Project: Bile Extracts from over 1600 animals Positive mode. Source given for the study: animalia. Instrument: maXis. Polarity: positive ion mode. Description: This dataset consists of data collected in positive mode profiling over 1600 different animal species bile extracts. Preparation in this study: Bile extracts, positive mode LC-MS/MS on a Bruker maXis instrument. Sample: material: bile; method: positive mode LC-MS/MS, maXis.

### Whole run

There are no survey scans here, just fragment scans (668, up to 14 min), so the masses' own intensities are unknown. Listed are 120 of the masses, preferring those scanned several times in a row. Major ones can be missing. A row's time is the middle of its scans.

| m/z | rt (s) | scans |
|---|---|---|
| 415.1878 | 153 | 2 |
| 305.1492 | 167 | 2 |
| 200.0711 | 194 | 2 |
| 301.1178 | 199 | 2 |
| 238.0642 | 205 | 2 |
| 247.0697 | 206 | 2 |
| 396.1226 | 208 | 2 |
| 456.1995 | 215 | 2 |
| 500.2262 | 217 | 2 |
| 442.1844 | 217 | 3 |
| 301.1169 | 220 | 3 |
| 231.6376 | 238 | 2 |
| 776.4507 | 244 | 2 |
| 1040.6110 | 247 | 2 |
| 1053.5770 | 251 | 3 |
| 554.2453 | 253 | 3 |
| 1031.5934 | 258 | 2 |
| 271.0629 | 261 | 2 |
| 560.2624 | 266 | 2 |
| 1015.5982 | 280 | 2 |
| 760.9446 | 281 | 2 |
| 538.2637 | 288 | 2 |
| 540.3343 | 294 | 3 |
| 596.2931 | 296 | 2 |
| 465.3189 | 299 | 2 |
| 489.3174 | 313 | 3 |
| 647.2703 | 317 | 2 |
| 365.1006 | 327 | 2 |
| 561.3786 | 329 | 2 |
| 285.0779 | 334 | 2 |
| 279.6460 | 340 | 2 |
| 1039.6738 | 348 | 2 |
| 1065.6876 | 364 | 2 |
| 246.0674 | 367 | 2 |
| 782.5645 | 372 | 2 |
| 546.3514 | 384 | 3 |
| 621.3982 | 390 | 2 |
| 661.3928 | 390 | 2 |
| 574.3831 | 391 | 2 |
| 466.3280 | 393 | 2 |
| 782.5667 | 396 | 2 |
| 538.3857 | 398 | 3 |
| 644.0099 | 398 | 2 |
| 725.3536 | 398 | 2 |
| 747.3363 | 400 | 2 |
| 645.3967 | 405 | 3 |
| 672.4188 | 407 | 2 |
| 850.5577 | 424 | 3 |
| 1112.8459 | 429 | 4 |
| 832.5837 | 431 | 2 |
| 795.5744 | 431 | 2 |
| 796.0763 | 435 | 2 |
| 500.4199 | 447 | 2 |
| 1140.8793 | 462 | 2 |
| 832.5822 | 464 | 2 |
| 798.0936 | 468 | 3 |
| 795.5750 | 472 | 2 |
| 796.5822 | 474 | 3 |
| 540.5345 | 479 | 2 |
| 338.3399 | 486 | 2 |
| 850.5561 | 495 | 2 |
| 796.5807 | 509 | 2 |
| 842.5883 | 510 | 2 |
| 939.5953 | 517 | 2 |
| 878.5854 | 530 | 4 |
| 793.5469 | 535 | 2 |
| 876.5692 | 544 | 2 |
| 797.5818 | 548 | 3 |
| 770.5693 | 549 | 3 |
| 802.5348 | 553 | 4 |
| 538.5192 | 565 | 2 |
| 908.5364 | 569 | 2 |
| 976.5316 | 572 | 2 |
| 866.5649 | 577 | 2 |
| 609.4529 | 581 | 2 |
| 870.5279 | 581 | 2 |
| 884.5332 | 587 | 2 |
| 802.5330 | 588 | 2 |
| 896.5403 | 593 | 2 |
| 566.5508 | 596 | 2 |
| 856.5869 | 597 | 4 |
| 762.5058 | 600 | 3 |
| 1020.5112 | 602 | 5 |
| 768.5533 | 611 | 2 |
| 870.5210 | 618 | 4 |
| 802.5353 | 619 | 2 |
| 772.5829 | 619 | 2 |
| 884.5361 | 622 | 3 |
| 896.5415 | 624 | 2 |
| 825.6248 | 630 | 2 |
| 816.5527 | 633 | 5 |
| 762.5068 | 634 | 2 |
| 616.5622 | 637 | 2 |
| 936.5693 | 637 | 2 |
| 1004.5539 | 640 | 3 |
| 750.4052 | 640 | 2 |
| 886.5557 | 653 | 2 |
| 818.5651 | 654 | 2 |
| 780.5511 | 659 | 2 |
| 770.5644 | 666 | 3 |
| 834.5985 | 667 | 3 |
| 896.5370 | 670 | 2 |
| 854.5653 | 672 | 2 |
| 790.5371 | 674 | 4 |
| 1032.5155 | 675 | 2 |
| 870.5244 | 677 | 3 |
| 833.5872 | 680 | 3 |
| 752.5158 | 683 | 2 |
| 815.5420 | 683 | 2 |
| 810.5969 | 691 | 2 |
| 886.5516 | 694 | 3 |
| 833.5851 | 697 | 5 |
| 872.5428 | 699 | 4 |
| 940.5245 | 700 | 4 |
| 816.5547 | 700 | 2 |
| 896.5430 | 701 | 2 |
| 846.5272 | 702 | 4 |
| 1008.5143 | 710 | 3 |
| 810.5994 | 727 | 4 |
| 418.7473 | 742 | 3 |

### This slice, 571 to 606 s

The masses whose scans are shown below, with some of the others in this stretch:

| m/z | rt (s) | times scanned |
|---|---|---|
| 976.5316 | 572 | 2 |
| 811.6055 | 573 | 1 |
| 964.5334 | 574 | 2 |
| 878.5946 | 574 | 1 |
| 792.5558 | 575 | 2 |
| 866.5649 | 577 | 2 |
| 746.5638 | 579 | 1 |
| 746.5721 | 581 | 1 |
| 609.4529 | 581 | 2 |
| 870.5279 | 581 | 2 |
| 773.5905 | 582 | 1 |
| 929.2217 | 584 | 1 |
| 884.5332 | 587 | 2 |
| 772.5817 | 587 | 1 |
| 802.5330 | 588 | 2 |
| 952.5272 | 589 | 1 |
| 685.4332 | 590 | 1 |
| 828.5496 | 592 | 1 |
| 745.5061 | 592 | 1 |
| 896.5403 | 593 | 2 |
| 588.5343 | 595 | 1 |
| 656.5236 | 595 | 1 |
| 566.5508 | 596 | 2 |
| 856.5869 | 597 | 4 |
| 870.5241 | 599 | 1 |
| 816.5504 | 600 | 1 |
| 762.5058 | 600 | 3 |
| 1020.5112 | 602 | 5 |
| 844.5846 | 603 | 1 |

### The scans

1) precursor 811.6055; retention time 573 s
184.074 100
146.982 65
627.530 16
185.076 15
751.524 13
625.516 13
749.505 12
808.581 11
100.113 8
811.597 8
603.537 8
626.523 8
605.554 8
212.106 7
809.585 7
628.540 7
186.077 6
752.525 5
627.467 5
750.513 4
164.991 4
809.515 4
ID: A weak lead: PC 38:4, C46H84NO8P, [M+H]+. The selected precursor is its M+1 isotope peak. (p = 0.69)

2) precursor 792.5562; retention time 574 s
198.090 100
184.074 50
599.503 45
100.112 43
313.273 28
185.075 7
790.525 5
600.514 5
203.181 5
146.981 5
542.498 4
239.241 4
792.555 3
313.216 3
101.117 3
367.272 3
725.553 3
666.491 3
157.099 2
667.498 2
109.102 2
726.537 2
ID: Tentative composition C45H79NO8P+.

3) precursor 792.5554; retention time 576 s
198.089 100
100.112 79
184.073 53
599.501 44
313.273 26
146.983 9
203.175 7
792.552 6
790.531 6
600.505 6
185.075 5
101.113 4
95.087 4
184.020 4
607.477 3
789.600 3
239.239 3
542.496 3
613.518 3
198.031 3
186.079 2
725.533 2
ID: Tentative composition C45H79NO8P+.

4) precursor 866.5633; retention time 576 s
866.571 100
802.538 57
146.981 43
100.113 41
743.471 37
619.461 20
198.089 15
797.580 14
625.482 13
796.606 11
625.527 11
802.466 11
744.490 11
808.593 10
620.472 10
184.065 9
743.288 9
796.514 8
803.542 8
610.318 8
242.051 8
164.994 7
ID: Small ions: 100.113 C6H14N+.

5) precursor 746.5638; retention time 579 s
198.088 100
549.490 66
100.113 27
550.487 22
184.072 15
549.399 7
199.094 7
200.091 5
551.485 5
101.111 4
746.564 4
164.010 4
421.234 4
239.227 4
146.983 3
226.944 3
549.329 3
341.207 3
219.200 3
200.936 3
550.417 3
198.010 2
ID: Peaks explained: 551.485 C38H63O2+, 198.088 C6H17NO4P+, 100.113 C6H14N+. Likely formula C41H80NO8P ([M+H]+, ion C41H81NO8P+). (p = 0.76) Class: Glycerophospholipids.

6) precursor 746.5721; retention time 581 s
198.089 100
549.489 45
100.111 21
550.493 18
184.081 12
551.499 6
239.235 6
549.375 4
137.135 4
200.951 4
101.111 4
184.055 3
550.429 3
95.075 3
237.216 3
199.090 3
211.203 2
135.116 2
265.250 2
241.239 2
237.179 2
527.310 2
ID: A weak lead: PC 33:1, C41H80NO8P, [M+H]+. A better scan would help confirm this. (p = 0.70)

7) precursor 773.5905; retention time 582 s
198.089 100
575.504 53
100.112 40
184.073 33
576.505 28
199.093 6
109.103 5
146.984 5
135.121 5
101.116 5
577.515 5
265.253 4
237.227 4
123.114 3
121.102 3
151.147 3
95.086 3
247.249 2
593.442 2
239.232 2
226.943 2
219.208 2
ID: Tentative composition C43H83NO8P+.

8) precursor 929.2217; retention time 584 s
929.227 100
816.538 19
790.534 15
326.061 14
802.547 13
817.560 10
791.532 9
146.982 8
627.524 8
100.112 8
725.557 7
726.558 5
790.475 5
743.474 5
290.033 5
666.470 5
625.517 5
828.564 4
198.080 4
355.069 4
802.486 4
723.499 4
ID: Reads as siloxane background ion. A better scan would help confirm this. (p = 0.93)

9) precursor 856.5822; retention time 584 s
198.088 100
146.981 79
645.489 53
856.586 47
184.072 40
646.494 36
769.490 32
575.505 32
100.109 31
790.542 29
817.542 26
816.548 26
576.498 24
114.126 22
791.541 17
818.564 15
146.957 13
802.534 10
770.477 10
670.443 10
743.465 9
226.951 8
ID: Fragment formulas: 790.542 C45H77NO8P+, 646.494 C39H69NO4P+, 645.489 C43H65O4+, 198.088 C6H17NO4P+. Likely formula C50H84NO9P ([M+H-H2O]+, ion C50H83NO8P+). (p = 0.76)

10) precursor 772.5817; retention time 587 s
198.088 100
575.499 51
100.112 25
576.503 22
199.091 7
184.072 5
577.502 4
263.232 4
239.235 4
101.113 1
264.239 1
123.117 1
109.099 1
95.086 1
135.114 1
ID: Peaks explained: 575.499 C37H67O4+, 198.088 C6H17NO4P+, 100.112 C6H14N+. Likely formula C43H82NO8P ([M+H]+, ion C43H83NO8P+). (p = 0.96) Class: Glycerophospholipids.

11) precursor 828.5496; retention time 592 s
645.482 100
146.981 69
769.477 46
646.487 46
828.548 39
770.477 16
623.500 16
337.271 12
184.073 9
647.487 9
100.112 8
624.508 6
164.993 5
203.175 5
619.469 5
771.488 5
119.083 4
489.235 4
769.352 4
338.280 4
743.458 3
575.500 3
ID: Fragment formulas: 770.477 C42H70NNaO8P+, 769.477 C43H71NaO8P+. Likely formula C46H80NO8P ([M+Na]+, ion C46H80NNaO8P+). (p = 0.93) Class: Glycerophospholipids.

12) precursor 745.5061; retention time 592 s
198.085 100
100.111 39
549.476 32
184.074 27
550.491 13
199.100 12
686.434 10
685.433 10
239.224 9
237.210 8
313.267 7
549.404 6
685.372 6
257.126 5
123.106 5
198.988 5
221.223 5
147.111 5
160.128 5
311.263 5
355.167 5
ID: Precursor loses C3H9N to 686.434. Small ions: 100.111 C6H14N+.

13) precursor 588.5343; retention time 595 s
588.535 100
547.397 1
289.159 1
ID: Tentative composition C38H70NO3+. A better scan would help confirm this.

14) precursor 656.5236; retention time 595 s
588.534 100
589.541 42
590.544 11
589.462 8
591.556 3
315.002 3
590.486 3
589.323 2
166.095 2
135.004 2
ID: Reads as inorganic or metal-containing ion. A better scan would help confirm this. (p = 0.78)

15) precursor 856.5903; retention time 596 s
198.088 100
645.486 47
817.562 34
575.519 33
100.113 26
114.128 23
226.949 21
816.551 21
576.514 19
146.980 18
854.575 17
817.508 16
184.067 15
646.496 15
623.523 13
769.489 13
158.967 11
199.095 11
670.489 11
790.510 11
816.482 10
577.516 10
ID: A weak lead: PC 42:8;O, C50H84NO9P, [M+H-H2O]+. A better scan would help confirm this. (p = 0.65)

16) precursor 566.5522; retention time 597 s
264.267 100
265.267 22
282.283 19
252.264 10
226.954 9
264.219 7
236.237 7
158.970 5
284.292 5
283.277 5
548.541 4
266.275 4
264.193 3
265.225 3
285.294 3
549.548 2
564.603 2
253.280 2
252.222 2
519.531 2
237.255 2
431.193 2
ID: A weak lead: Cer 36:1;O2, C36H71NO3, [M+H]+. A better scan would help confirm this. (p = 0.60)

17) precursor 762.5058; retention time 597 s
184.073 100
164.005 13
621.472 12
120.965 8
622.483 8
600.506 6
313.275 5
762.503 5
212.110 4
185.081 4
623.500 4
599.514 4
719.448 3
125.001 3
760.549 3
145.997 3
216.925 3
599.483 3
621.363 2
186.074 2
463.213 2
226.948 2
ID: Tentative composition C43H73NO8P+. (p = 0.80) Class: Glycerophospholipids.

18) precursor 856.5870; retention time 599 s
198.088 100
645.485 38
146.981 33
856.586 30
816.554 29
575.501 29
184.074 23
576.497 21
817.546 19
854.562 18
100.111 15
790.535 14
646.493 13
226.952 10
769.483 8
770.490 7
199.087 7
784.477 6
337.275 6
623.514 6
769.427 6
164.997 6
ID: A weak lead: PC 40:6, C48H84NO8P, [M+Na]+. Another ion of the same compound would help confirm this. (p = 0.57)

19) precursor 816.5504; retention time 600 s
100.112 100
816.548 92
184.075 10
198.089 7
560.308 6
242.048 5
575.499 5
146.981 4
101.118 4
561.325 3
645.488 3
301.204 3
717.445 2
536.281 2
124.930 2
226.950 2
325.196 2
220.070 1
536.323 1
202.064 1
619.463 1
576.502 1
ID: Tentative composition C47H79NO8P+. A better scan would help confirm this. (p = 0.71)

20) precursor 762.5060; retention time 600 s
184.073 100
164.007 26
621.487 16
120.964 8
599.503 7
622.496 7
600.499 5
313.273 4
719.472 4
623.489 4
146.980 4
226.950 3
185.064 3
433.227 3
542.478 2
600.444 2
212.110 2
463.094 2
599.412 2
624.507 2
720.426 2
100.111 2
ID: Precursor loses C2H8NO4P to 621.487. Assigned product ions: 313.273 C19H37O3+, 164.007 C2H8NNaO4P+. Tentative composition C41H74NNaO8P+. (p = 0.64) Class: Glycerophospholipids.

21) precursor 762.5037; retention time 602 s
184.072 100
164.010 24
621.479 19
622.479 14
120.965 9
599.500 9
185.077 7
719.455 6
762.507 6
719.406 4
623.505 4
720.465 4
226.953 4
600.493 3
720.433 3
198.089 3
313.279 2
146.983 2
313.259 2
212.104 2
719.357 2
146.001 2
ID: Tentative composition C41H74NNaO8P+. (p = 0.64) Class: Glycerophospholipids.

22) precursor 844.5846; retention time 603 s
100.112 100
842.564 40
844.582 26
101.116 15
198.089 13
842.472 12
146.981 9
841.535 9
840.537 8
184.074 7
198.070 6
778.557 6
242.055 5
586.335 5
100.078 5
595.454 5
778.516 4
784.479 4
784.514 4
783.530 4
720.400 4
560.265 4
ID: Tentative composition C47H84NNaO8P+.

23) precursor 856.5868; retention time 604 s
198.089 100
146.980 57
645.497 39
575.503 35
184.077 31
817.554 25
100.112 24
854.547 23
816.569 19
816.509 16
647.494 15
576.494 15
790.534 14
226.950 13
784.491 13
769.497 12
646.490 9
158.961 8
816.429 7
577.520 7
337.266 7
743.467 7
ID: Tentative composition C48H84NNaO8P+. Another ion of the same compound would help confirm this. (p = 0.55)

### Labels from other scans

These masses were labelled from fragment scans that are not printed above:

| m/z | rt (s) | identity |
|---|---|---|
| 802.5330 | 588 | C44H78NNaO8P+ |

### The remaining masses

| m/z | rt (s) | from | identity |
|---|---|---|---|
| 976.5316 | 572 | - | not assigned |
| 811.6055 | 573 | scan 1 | perhaps an isotope peak of C46H85NO8P+ |
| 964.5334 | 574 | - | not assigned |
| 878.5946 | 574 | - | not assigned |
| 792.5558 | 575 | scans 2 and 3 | tentatively C45H79NO8P+ |
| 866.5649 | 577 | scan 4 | not assigned |
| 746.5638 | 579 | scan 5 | probably C41H80NO8P [M+H]+ |
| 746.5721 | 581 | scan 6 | tentatively PC 33:1, C41H80NO8P [M+H]+ |
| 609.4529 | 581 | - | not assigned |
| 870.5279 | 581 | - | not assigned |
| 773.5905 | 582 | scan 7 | perhaps an isotope peak of C43H83NO8P+ |
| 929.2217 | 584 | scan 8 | probably a siloxane background ion |
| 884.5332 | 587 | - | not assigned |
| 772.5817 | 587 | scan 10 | probably C43H82NO8P [M+H]+ |
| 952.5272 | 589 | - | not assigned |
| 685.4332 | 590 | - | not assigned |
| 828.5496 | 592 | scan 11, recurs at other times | probably C46H80NO8P [M+Na]+ (perhaps background, or a peak's tail) |
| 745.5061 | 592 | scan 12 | not assigned |
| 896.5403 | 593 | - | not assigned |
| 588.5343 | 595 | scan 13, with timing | tentatively C38H70NO3+, though it may just be [M+Na]+ of the molecule that gives 566.5508 (tentatively Cer 36:1;O2) |
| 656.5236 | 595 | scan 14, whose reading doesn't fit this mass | not assigned |
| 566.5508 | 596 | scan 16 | tentatively Cer 36:1;O2, C36H71NO3 [M+H]+ |
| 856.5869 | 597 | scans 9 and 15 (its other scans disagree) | tentatively PC 42:8;O, C50H84NO9P [M+H-H2O]+ |
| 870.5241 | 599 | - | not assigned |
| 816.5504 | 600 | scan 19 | tentatively C47H79NO8P+ |
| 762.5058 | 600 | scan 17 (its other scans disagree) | tentatively C43H73NO8P+ |
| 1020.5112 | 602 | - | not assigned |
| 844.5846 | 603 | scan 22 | tentatively C47H84NNaO8P+ |